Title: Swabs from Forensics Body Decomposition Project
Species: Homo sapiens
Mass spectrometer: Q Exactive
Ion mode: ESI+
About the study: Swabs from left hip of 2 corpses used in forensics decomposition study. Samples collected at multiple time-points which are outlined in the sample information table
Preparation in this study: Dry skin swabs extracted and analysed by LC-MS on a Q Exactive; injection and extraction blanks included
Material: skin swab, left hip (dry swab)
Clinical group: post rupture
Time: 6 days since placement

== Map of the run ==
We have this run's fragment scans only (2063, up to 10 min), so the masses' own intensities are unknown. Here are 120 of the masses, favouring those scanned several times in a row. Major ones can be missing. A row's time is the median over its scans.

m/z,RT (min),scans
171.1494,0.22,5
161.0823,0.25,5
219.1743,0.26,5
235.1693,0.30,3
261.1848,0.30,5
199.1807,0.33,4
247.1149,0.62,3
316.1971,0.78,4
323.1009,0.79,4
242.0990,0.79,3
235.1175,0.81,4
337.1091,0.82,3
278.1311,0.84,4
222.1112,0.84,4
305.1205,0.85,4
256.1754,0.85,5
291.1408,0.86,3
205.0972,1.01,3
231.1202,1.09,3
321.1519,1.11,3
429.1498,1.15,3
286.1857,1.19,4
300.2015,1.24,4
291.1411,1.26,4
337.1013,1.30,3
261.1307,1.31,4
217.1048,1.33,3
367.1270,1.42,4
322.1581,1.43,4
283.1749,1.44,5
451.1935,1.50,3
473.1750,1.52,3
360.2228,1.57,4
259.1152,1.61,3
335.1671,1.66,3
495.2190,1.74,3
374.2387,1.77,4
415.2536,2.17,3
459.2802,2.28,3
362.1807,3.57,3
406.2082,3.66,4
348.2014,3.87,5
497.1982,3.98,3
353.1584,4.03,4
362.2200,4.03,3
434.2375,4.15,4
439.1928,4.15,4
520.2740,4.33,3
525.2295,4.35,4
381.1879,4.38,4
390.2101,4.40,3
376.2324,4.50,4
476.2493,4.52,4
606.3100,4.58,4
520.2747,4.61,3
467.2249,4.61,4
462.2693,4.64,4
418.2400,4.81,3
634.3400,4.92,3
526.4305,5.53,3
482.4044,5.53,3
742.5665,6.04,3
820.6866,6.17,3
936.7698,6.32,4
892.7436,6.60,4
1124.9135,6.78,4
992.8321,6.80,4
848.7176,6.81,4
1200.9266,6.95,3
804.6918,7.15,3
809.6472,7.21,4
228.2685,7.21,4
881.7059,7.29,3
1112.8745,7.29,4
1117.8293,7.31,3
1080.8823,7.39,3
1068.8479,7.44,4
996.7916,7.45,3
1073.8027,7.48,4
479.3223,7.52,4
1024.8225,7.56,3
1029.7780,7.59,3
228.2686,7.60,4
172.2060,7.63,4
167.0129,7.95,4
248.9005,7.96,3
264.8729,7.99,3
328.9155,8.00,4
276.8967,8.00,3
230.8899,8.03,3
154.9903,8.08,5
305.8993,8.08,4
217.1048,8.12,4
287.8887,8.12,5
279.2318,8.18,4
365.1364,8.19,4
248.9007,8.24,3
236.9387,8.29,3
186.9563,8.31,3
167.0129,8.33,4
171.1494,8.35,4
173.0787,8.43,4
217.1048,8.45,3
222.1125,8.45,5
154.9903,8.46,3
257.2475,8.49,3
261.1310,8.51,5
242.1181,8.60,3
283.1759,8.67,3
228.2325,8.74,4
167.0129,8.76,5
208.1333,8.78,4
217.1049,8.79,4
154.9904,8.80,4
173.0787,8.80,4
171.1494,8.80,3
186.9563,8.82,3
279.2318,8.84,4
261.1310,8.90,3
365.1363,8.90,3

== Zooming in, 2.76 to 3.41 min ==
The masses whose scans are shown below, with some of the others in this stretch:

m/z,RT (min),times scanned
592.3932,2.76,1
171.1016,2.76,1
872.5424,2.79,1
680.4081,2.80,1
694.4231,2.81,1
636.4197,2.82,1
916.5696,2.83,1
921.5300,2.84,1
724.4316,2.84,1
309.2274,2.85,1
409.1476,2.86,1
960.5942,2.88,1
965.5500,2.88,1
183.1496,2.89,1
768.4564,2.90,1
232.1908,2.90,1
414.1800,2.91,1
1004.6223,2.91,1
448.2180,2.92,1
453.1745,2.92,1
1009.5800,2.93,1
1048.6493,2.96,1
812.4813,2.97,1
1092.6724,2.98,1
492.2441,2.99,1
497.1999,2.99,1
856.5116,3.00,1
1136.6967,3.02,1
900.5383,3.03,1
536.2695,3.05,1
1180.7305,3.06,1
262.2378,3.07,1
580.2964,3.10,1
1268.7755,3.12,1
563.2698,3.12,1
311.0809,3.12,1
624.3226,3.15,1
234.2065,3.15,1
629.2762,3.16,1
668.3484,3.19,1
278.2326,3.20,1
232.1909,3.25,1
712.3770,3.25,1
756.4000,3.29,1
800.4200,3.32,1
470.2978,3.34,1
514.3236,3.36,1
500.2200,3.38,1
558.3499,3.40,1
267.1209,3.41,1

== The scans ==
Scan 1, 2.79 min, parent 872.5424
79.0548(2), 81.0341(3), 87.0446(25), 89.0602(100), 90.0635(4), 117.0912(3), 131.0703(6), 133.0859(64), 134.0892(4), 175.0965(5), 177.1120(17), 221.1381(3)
Likely OCCOCCOCCOCCOCCOCCOCCOCCOCCOCCOCCOCCOCCOCCOCCOCCOCCOCCOCCO (C38H78O20, [M+NH4]+). Estimated probability 0.73.
Chance of each structure for C38H78O20 [M+NH4]+:
OCCOCCOCCOCCOCCOCCOCCOCCOCCOCCOCCOCCOCCOCCOCCOCCOCCOCCOCCO 73%
something else 27%
Annotated peaks:
87.0446 = C4H7O2+
89.0602 = C4H9O2+
131.0703 = C6H11O3+
175.0965 = C8H15O4+

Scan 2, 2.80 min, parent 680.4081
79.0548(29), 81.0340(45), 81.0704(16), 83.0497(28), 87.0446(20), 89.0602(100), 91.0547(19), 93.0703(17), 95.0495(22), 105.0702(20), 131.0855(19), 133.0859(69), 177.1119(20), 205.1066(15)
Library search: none. No formula scored well. By mass alone: 89.0602 C4H9O2+, 87.0446 C4H7O2+, 81.0704 C6H9+, 79.0548 C6H7+.

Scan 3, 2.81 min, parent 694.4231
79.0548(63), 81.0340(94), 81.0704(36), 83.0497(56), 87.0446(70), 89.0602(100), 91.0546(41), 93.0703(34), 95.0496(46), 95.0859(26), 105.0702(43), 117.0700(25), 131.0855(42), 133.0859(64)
Likely formula C30H60O16 ([M+NH4]+, ion C30H64NO16+). Estimated probability 0.74.
Chance of each structure for C30H60O16 [M+NH4]+:
CC(=O)OCCOCCOCCOCCOCCOCCOCCOCCOCCOCCOCCOCCOCCOCCO (in silico) 18%
something else 82%
Annotated peaks:
79.0548 = C6H7+
81.0340 = C5H5O+
81.0704 = C6H9+
83.0497 = C5H7O+
87.0446 = C4H7O2+
89.0602 = C4H9O2+
91.0546 = C7H7+
93.0703 = C7H9+
95.0496 = C6H7O+
95.0859 = C7H11+
105.0702 = C8H9+
117.0700 = C9H9+
131.0855 = C10H11+

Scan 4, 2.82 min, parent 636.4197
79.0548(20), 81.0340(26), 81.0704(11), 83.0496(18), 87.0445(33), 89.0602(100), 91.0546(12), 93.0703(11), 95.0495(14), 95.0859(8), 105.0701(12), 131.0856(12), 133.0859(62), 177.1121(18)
Likely formula C28H58O14 ([M+NH4]+, ion C28H62NO14+). Estimated probability 0.78.
Chance of each structure for C28H58O14 [M+NH4]+:
CCOCCOCCOCCOCCOCCOCCOCCOCCOCCOCCOCCOCCOCCO 11%
OCCOCCOCCOCCOCCOCCOCCCCOCCOCCOCCOCCOCCOCCO (in silico) 5%
something else 84%
Annotated peaks:
79.0548 = C6H7+
81.0340 = C5H5O+
81.0704 = C6H9+
83.0496 = C5H7O+
87.0445 = C4H7O2+
89.0602 = C4H9O2+
91.0546 = C7H7+
93.0703 = C7H9+
95.0495 = C6H7O+
95.0859 = C7H11+
105.0701 = C8H9+
131.0856 = C10H11+

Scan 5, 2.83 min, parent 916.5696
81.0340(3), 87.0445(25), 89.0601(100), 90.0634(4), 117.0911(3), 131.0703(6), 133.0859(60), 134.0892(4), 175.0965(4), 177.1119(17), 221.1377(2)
Likely OCCOCCOCCOCCOCCOCCOCCOCCOCCOCCOCCOCCOCCOCCOCCOCCOCCOCCOCCOCCO (C40H82O21, [M+NH4]+). Estimated probability 0.77. Class: Organooxygen compounds.
Chance of each structure for C40H82O21 [M+NH4]+:
OCCOCCOCCOCCOCCOCCOCCOCCOCCOCCOCCOCCOCCOCCOCCOCCOCCOCCOCCOCCO 77%
something else 23%
Annotated peaks:
87.0445 = C4H7O2+
89.0601 = C4H9O2+
131.0703 = C6H11O3+

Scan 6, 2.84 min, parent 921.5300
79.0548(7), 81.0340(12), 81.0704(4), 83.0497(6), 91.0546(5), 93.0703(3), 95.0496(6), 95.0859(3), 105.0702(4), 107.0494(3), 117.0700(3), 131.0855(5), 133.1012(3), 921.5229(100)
Appears at about the same time as scan 5, and the two masses fit one molecule, C40H82O21, as [M+NH4]+ there and [M+Na]+ here. [M+Na]+ of C40H82O21; best candidate, uncertain: OCCOCCOCCOCCOCCOCCOCCOCCOCCOCCOCCOCCOCCOCCOCCOCCOCCOCCOCCOCCO. Another ion of the same compound would help confirm this. Estimated probability 0.69.
Annotated peaks:
79.0548 = C6H7+
81.0340 = C5H5O+
81.0704 = C6H9+
83.0497 = C5H7O+
91.0546 = C7H7+
93.0703 = C7H9+
95.0496 = C6H7O+
95.0859 = C7H11+
105.0702 = C8H9+
107.0494 = C7H7O+
117.0700 = C9H9+
131.0855 = C10H11+
921.5229 = C40H82NaO21+ precursor

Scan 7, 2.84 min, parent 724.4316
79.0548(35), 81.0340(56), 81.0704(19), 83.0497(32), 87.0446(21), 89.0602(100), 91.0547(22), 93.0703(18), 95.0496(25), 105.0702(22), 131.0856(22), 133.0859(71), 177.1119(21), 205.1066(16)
Likely formula C31H62O17 ([M+NH4]+, ion C31H66NO17+). A better scan would help confirm this. Estimated probability 0.77.
Chance of each structure for C31H62O17 [M+NH4]+:
O=C(O)CCOCCOCCOCCOCCOCCOCCOCCOCCOCCOCCOCCOCCOCCOCCO 22%
COC(=O)COCCOCCOCCOCCOCCOCCOCCOCCOCCOCCOCCOCCOCCOCCO 14%
something else 64%
Annotated peaks:
79.0548 = C6H7+
81.0340 = C5H5O+
81.0704 = C6H9+
83.0497 = C5H7O+
87.0446 = C4H7O2+
89.0602 = C4H9O2+
91.0547 = C7H7+
93.0703 = C7H9+
95.0496 = C6H7O+
105.0702 = C8H9+
131.0856 = C10H11+
205.1066 = C9H17O5+

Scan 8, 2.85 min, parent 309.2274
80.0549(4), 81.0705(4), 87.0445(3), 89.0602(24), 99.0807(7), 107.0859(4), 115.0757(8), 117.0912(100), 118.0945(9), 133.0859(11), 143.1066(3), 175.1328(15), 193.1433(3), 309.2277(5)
Likely formula C15H32O6 ([M+H]+, ion C15H33O6+). Estimated probability 0.98.
Chance of each structure for C15H32O6 [M+H]+:
OCCCOCCCOCCCOCCCOCCCO 9%
PPG (5), CC(O)COC(C)COC(C)COC(C)COC(C)CO 4%
something else 87%
Annotated peaks:
89.0602 = C4H9O2+
99.0807 = C6H11O+
107.0859 = C8H11+
115.0757 = C6H11O2+
117.0912 = C6H13O2+
175.1328 = C9H19O3+
309.2277 = C15H33O6+ precursor

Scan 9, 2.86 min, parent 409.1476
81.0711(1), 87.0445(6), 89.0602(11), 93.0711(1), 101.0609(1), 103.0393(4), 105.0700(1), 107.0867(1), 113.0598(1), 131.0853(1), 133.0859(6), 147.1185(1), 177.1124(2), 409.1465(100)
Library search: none. Formula candidates: C20H25O9+, score 0.38. By mass alone: 107.0867 C8H11+, 93.0711 C7H9+, 89.0602 C4H9O2+, 87.0445 C4H7O2+, 81.0711 C6H9+.

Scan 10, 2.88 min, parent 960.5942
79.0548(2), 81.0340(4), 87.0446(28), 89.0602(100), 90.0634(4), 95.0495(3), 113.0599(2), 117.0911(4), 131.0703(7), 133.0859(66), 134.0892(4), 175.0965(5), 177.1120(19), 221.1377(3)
Likely OCCOCCOCCOCCOCCOCCOCCOCCOCCOCCOCCOCCOCCOCCOCCOCCOCCOCCOCCOCCOCCO (C42H86O22, [M+NH4]+). A better scan would help confirm this. Estimated probability 0.70.
Chance of each structure for C42H86O22 [M+NH4]+:
OCCOCCOCCOCCOCCOCCOCCOCCOCCOCCOCCOCCOCCOCCOCCOCCOCCOCCOCCOCCOCCO 70%
something else 30%
Annotated peaks:
81.0340 = C5H5O+
87.0446 = C4H7O2+
89.0602 = C4H9O2+
131.0703 = C6H11O3+
175.0965 = C8H15O4+

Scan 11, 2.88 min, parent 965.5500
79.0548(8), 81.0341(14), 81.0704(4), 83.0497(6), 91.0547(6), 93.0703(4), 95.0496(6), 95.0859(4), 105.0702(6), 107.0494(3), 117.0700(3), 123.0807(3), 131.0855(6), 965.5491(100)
Comes out with scan 10, and the two masses fit one molecule, C42H86O22, as [M+NH4]+ there and [M+Na]+ here. [M+Na]+ of C42H86O22; best candidate, uncertain: OCCOCCOCCOCCOCCOCCOCCOCCOCCOCCOCCOCCOCCOCCOCCOCCOCCOCCOCCOCCOCCO. Another ion of the same compound would help confirm this. Estimated probability 0.56.
Annotated peaks:
79.0548 = C6H7+
81.0341 = C5H5O+
81.0704 = C6H9+
83.0497 = C5H7O+
91.0547 = C7H7+
93.0703 = C7H9+
95.0496 = C6H7O+
95.0859 = C7H11+
105.0702 = C8H9+
107.0494 = C7H7O+
117.0700 = C9H9+
123.0807 = C8H11O+
131.0855 = C10H11+
965.5491 = C42H86NaO22+ precursor

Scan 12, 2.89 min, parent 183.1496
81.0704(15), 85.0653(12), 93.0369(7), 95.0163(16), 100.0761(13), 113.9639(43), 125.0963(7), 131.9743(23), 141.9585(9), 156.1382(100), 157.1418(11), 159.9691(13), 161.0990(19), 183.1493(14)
Likely formula C10H18N2O ([M+H]+, ion C10H19N2O+). A better scan would help confirm this. Estimated probability 0.92.
Annotated peaks:
81.0704 = C6H9+
85.0653 = C5H9O+ loss of C5H10N2
100.0761 = C5H10NO+ loss of C5H9N
125.0963 = C8H13O+ loss of C2H6N2
156.1382 = C9H18NO+ loss of HCN
183.1493 = C10H19N2O+ precursor

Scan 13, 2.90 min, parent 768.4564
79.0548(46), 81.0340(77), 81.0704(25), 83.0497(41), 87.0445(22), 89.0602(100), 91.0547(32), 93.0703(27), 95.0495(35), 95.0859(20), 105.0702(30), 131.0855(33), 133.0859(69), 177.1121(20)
Likely formula C33H66O18 ([M+NH4]+, ion C33H70NO18+). A better scan would help confirm this. Estimated probability 0.72.
Chance of each structure for C33H66O18 [M+NH4]+:
O=C(O)CCOCCOCCOCCOCCOCCOCCOCCOCCOCCOCCOCCOCCOCCOCCOCCO 13%
COC(=O)COCCOCCOCCOCCOCCOCCOCCOCCOCCOCCOCCOCCOCCOCCOCCO 10%
something else 77%
Annotated peaks:
79.0548 = C6H7+
81.0340 = C5H5O+
81.0704 = C6H9+
83.0497 = C5H7O+
87.0445 = C4H7O2+
89.0602 = C4H9O2+
91.0547 = C7H7+
93.0703 = C7H9+
95.0495 = C6H7O+
95.0859 = C7H11+
105.0702 = C8H9+
131.0855 = C10H11+

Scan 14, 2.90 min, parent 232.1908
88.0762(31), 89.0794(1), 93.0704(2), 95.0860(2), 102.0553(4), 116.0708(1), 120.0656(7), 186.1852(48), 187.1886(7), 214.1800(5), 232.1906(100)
Tentatively 3-hydroxy-2-(nonylamino)propanoic acid, CCCCCCCCCNC(CO)C(=O)O or a related isomer (C12H25NO3, [M+H]+). Estimated probability 0.50.
Annotated peaks:
88.0762 = C4H10NO+
93.0704 = C7H9+
95.0860 = C7H11+
102.0553 = C4H8NO2+
120.0656 = C4H10NO3+
186.1852 = C11H24NO+ loss of CH2O2
214.1800 = C12H24NO2+ loss of H2O
232.1906 = C12H26NO3+ precursor

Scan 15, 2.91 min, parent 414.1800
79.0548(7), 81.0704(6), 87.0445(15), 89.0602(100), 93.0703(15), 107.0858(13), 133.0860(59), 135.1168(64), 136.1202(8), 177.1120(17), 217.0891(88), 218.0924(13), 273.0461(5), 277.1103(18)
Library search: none. No formula scored well. By mass alone: 89.0602 C4H9O2+, 87.0445 C4H7O2+, 81.0704 C6H9+, 79.0548 C6H7+.

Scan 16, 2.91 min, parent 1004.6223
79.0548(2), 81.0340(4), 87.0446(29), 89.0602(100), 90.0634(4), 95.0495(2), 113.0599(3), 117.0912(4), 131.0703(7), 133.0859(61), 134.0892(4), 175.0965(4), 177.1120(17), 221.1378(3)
Likely OCCOCCOCCOCCOCCOCCOCCOCCOCCOCCOCCOCCOCCOCCOCCOCCOCCOCCOCCOCCOCCOCCO (C44H90O23, [M+NH4]+). Estimated probability 0.74. Class: Organooxygen compounds.
Chance of each structure for C44H90O23 [M+NH4]+:
OCCOCCOCCOCCOCCOCCOCCOCCOCCOCCOCCOCCOCCOCCOCCOCCOCCOCCOCCOCCOCCOCCO 74%
something else 26%
Annotated peaks:
87.0446 = C4H7O2+
89.0602 = C4H9O2+
131.0703 = C6H11O3+
175.0965 = C8H15O4+

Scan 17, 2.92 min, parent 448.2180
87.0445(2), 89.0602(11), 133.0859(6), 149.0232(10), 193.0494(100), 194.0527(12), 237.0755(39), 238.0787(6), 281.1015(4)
Tentatively O=C(OCCOCCOCCO)c1ccc(C(=O)OCCOCCOCCO)cc1 or a related isomer (C20H30O10, [M+NH4]+). Estimated probability 0.51. Class: Benzene and substituted derivatives.
Chance of each structure for C20H30O10 [M+NH4]+:
O=C(OCCOCCOCCO)c1ccc(C(=O)OCCOCCOCCO)cc1 18%
O=C(OCCOCCOCCO)c1ccccc1C(=O)OCCOCCOCCO 15%
something else 67%
Annotated peaks:
89.0602 = C4H9O2+
149.0232 = C8H5O3+
193.0494 = C10H9O4+
237.0755 = C12H13O5+

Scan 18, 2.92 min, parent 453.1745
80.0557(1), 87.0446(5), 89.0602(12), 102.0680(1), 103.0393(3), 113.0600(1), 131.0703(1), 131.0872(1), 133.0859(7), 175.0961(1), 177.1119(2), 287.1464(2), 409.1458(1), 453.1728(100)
Appears at about the same time as scan 17, and the two masses fit one molecule, C20H30O10, as [M+NH4]+ there and [M+Na]+ here. Tentatively O=C(OCCOCCOCCO)c1ccc(C(=O)OCCOCCOCCO)cc1 or a related isomer (C20H30O10, [M+Na]+). Estimated probability 0.51. Class: Benzene and substituted derivatives. Another ion of the same compound would help confirm this.
Annotated peaks:
87.0446 = C4H7O2+
89.0602 = C4H9O2+
103.0393 = C4H7O3+
113.0600 = C6H9O2+
131.0703 = C6H11O3+
131.0872 = C10H11+
175.0961 = C8H15O4+
453.1728 = C20H30NaO10+ precursor

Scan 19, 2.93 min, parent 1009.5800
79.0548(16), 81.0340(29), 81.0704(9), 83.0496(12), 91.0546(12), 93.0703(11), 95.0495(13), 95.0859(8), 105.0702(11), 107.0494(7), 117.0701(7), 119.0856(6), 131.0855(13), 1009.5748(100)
Comes out with scan 16, and the two masses fit one molecule, C44H90O23, as [M+NH4]+ there and [M+Na]+ here. Likely OCCOCCOCCOCCOCCOCCOCCOCCOCCOCCOCCOCCOCCOCCOCCOCCOCCOCCOCCOCCOCCOCCO (C44H90O23, [M+Na]+). Estimated probability 0.70. Class: Organooxygen compounds. Another ion of the same compound would help confirm this.
Annotated peaks:
79.0548 = C6H7+
81.0340 = C5H5O+
81.0704 = C6H9+
83.0496 = C5H7O+
91.0546 = C7H7+
93.0703 = C7H9+
95.0495 = C6H7O+
95.0859 = C7H11+
105.0702 = C8H9+
107.0494 = C7H7O+
117.0701 = C9H9+
119.0856 = C9H11+
131.0855 = C10H11+
1009.5748 = C44H90NaO23+ precursor

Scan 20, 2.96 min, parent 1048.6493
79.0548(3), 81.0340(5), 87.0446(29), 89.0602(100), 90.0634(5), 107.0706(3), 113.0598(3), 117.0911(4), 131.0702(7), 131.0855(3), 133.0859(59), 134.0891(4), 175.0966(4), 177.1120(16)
[M+NH4]+ of C46H94O24; best candidate, uncertain: OCCOCCOCCOCCOCCOCCOCCOCCOCCOCCOCCOCCOCCOCCOCCOCCOCCOCCOCCOCCOCCOCCOCCO. Estimated probability 0.66.
Chance of each structure for C46H94O24 [M+NH4]+:
OCCOCCOCCOCCOCCOCCOCCOCCOCCOCCOCCOCCOCCOCCOCCOCCOCCOCCOCCOCCOCCOCCOCCO 66%
something else 34%
Annotated peaks:
81.0340 = C5H5O+
87.0446 = C4H7O2+
89.0602 = C4H9O2+
131.0702 = C6H11O3+
175.0966 = C8H15O4+

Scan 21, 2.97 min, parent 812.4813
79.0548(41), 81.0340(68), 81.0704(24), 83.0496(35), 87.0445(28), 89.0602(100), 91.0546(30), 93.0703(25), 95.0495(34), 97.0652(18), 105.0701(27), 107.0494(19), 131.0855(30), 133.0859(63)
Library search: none. No formula scored well. By mass alone: 89.0602 C4H9O2+, 87.0445 C4H7O2+, 81.0704 C6H9+, 79.0548 C6H7+.

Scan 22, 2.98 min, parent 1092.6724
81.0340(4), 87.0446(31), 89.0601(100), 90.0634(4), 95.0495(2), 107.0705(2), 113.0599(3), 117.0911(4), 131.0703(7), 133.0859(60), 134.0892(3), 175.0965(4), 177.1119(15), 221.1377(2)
Likely OCCOCCOCCOCCOCCOCCOCCOCCOCCOCCOCCOCCOCCOCCOCCOCCOCCOCCOCCOCCOCCOCCOCCOCCO (C48H98O25, [M+NH4]+). Estimated probability 0.70.
Chance of each structure for C48H98O25 [M+NH4]+:
OCCOCCOCCOCCOCCOCCOCCOCCOCCOCCOCCOCCOCCOCCOCCOCCOCCOCCOCCOCCOCCOCCOCCOCCO 70%
something else 30%
Annotated peaks:
87.0446 = C4H7O2+
89.0601 = C4H9O2+
131.0703 = C6H11O3+
175.0965 = C8H15O4+

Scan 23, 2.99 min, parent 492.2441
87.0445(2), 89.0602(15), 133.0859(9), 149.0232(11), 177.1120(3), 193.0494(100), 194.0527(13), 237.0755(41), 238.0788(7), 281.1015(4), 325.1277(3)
Likely formula C22H34O11 ([M+NH4]+, ion C22H38NO11+). Estimated probability 0.97. Class: Benzene and substituted derivatives.
Annotated peaks:
89.0602 = C4H9O2+
149.0232 = C8H5O3+
193.0494 = C10H9O4+
237.0755 = C12H13O5+

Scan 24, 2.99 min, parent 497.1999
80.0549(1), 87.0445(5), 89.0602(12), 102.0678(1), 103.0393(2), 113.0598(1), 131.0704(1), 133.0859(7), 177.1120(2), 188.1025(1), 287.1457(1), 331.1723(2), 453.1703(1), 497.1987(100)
Appears at about the same time as scan 23, and together they fit one molecule, C22H34O11, as [M+NH4]+ there and [M+Na]+ here. So this ion is probably C22H34NaO11+.
Annotated peaks:
87.0445 = C4H7O2+
89.0602 = C4H9O2+
103.0393 = C4H7O3+
113.0598 = C6H9O2+
131.0704 = C6H11O3+
287.1457 = C12H24NaO6+
453.1703 = C20H30NaO10+ loss of C2H4O
497.1987 = C22H34NaO11+ precursor

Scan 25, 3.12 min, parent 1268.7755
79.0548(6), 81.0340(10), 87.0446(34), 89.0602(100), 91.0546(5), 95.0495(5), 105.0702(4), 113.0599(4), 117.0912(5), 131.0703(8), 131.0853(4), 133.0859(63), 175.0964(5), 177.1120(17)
Likely formula C56H114O29 ([M+NH4]+, ion C56H118NO29+). Estimated probability 0.77.
Chance of each structure for C56H114O29 [M+NH4]+:
OCCOCCOCCOCCOCCOCCOCCOCCOCCOCCOCCOCCOCCOCCOCCOCCOCCOCCOCCOCCOCCOCCOCCOCCOCCOCCOCCOCCO 51%
something else 49%
Annotated peaks:
79.0548 = C6H7+
81.0340 = C5H5O+
87.0446 = C4H7O2+
89.0602 = C4H9O2+
91.0546 = C7H7+
95.0495 = C6H7O+
105.0702 = C8H9+
117.0912 = C6H13O2+
131.0703 = C6H11O3+
131.0853 = C10H11+
175.0964 = C8H15O4+

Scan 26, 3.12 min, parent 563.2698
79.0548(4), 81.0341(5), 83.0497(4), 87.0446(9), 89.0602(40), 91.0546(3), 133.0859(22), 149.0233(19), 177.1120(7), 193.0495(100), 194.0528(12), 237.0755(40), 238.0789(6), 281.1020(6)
Ion formula C26H43O13+; adduct and structure open. Estimated probability 0.96.
Annotated peaks:
79.0548 = C6H7+
81.0341 = C5H5O+
87.0446 = C4H7O2+
89.0602 = C4H9O2+
149.0233 = C8H5O3+
193.0495 = C10H9O4+
237.0755 = C12H13O5+
281.1020 = C14H17O6+

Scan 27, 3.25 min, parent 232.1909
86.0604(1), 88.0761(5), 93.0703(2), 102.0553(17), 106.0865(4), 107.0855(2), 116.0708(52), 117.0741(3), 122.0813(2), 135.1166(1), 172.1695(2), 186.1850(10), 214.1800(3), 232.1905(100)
Likely formula C12H25NO3 ([M+H]+, ion C12H26NO3+). Estimated probability 0.83.
Annotated peaks:
88.0761 = C4H10NO+
102.0553 = C4H8NO2+
106.0865 = C4H12NO2+
116.0708 = C5H10NO2+
186.1850 = C11H24NO+ loss of CH2O2
214.1800 = C12H24NO2+ loss of H2O
232.1905 = C12H26NO3+ precursor

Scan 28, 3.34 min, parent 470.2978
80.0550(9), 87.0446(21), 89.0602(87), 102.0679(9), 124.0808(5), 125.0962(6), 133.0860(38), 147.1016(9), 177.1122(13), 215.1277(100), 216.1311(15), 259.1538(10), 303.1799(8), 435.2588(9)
Likely formula C21H40O10 ([M+NH4]+, ion C21H44NO10+). Estimated probability 0.91.
Chance of each structure for C21H40O10 [M+NH4]+:
O=C(O)CCCCCCCC(=O)OCCOCCOCCOCCOCCOCCO (in silico) 19%
something else 81%
Annotated peaks:
87.0446 = C4H7O2+
89.0602 = C4H9O2+
125.0962 = C8H13O+
147.1016 = C7H15O3+
215.1277 = C11H19O4+
435.2588 = C21H39O9+ loss of H2O + NH3

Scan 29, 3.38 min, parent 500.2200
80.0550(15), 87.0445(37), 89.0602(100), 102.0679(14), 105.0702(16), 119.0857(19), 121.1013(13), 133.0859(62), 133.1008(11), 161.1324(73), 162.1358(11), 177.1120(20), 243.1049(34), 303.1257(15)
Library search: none. No formula scored well. By mass alone: 89.0602 C4H9O2+, 87.0445 C4H7O2+.

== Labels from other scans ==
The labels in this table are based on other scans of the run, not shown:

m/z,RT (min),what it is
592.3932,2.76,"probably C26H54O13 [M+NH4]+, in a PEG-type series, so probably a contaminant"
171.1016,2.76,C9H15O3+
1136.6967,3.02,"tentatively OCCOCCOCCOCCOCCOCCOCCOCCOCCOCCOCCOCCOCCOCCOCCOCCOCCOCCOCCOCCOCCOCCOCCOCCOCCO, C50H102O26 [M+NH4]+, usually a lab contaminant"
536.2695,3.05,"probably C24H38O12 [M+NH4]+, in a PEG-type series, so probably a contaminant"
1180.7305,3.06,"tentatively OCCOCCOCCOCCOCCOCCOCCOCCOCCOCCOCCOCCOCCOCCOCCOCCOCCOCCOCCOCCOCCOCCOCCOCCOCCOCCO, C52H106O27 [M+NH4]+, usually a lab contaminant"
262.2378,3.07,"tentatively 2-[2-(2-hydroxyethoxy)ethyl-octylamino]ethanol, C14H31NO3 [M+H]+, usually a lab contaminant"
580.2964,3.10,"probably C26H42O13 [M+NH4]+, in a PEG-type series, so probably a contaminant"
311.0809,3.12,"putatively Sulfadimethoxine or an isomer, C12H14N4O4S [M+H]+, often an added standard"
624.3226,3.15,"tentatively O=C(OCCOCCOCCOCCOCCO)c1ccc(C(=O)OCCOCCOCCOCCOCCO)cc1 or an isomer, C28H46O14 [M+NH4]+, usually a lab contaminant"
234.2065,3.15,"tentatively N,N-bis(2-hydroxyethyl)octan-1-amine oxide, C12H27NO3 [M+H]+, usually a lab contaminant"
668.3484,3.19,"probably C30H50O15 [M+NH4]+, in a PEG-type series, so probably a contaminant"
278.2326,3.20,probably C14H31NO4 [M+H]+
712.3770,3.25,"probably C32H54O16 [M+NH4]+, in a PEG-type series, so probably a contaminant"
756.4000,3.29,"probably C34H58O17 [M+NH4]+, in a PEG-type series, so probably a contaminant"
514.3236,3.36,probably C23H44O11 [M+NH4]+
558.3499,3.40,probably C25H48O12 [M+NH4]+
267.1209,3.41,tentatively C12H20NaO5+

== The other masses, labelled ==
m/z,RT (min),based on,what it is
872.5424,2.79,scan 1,"likely OCCOCCOCCOCCOCCOCCOCCOCCOCCOCCOCCOCCOCCOCCOCCOCCOCCOCCOCCO, C38H78O20 [M+NH4]+, usually a lab contaminant"
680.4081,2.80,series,"likely a PEG-type polymer or detergent, one of a series with steps of C2H4O"
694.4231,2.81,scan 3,probably C30H60O16 [M+NH4]+
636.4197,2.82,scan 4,"probably C28H58O14 [M+NH4]+, in a PEG-type series, so probably a contaminant"
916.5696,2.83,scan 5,"likely OCCOCCOCCOCCOCCOCCOCCOCCOCCOCCOCCOCCOCCOCCOCCOCCOCCOCCOCCOCCO, C40H82O21 [M+NH4]+, usually a lab contaminant"
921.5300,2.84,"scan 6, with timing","probably [M+Na]+ of the molecule that gives 916.5696 (C40H82O21), usually a lab contaminant"
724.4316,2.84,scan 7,"probably C31H62O17 [M+NH4]+, in a PEG-type series, so probably a contaminant"
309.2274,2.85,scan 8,probably C15H32O6 [M+H]+
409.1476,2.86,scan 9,no label
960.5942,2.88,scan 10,"likely OCCOCCOCCOCCOCCOCCOCCOCCOCCOCCOCCOCCOCCOCCOCCOCCOCCOCCOCCOCCOCCO, C42H86O22 [M+NH4]+, usually a lab contaminant"
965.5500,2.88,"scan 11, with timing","probably [M+Na]+ of the molecule that gives 960.5942 (C42H86O22), usually a lab contaminant"
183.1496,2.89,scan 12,probably C10H18N2O [M+H]+
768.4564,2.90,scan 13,"probably C33H66O18 [M+NH4]+, in a PEG-type series, so probably a contaminant"
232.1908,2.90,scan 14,"tentatively 3-hydroxy-2-(nonylamino)propanoic acid or an isomer, C12H25NO3 [M+H]+"
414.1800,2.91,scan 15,no label
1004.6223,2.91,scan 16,"likely OCCOCCOCCOCCOCCOCCOCCOCCOCCOCCOCCOCCOCCOCCOCCOCCOCCOCCOCCOCCOCCOCCO, C44H90O23 [M+NH4]+, usually a lab contaminant"
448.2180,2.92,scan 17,"tentatively O=C(OCCOCCOCCO)c1ccc(C(=O)OCCOCCOCCO)cc1 or an isomer, C20H30O10 [M+NH4]+, usually a lab contaminant"
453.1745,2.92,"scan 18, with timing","probably [M+Na]+ of the molecule that gives 448.2180 (tentatively O=C(OCCOCCOCCO)c1ccc(C(=O)OCCOCCOCCO)cc1 or an isomer), usually a lab contaminant"
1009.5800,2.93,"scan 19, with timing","probably [M+Na]+ of the molecule that gives 1004.6223 (C44H90O23), usually a lab contaminant"
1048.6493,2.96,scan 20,"tentatively OCCOCCOCCOCCOCCOCCOCCOCCOCCOCCOCCOCCOCCOCCOCCOCCOCCOCCOCCOCCOCCOCCOCCO, C46H94O24 [M+NH4]+, usually a lab contaminant"
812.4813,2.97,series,"likely a PEG-type polymer or detergent, one of a series with steps of C2H4O"
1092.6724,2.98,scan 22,"likely OCCOCCOCCOCCOCCOCCOCCOCCOCCOCCOCCOCCOCCOCCOCCOCCOCCOCCOCCOCCOCCOCCOCCOCCO, C48H98O25 [M+NH4]+, usually a lab contaminant"
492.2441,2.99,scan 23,"probably C22H34O11 [M+NH4]+, in a PEG-type series, so probably a contaminant"
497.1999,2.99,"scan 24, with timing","probably [M+Na]+ of the molecule that gives 492.2441 (C22H34O11), in a PEG-type series, so probably a contaminant"
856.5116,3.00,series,"likely a PEG-type polymer or detergent, one of a series with steps of C2H4O"
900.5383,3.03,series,"likely a PEG-type polymer or detergent, one of a series with steps of C2H4O"
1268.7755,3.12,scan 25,probably C56H114O29 [M+NH4]+
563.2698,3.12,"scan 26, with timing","probably [M+H]+ of the molecule that gives 580.2964 (C26H42O13), in a PEG-type series, so probably a contaminant"
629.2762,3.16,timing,"probably [M+Na]+ of the molecule that gives 624.3226 (C28H46O14), usually a lab contaminant"
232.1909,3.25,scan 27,probably C12H25NO3 [M+H]+
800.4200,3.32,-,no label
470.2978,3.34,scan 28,probably C21H40O10 [M+NH4]+
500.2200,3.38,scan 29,no label

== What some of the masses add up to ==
- At 2.83 min, 2 masses probably come from one molecule, likely OCCOCCOCCOCCOCCOCCOCCOCCOCCOCCOCCOCCOCCOCCOCCOCCOCCOCCOCCOCCO (C40H82O21), usually a lab contaminant: 916.5696 [M+NH4]+ and 921.5300 [M+Na]+.
- At 2.88 min, 2 masses probably come from one molecule, likely OCCOCCOCCOCCOCCOCCOCCOCCOCCOCCOCCOCCOCCOCCOCCOCCOCCOCCOCCOCCOCCO (C42H86O22), usually a lab contaminant: 960.5942 [M+NH4]+ and 965.5500 [M+Na]+.
- At 2.91 min, 2 masses probably come from one molecule, likely OCCOCCOCCOCCOCCOCCOCCOCCOCCOCCOCCOCCOCCOCCOCCOCCOCCOCCOCCOCCOCCOCCO (C44H90O23), usually a lab contaminant: 1004.6223 [M+NH4]+ and 1009.5800 [M+Na]+.
- At 2.92 min, 2 masses probably come from one molecule, tentatively O=C(OCCOCCOCCO)c1ccc(C(=O)OCCOCCOCCO)cc1 or an isomer (C20H30O10), usually a lab contaminant: 448.2180 [M+NH4]+ and 453.1745 [M+Na]+.
- At 2.99 min, 2 masses probably come from one molecule, C22H34O11, in a PEG-type series, so probably a contaminant: 492.2441 [M+NH4]+ and 497.1999 [M+Na]+.
- At 3.10 min, 2 masses probably come from one molecule, C26H42O13, in a PEG-type series, so probably a contaminant: 580.2964 [M+NH4]+ and 563.2698 [M+H]+.
- At 3.15 min, 2 masses probably come from one molecule, tentatively O=C(OCCOCCOCCOCCOCCO)c1ccc(C(=O)OCCOCCOCCOCCOCCO)cc1 or an isomer (C28H46O14), usually a lab contaminant: 624.3226 [M+NH4]+ and 629.2762 [M+Na]+.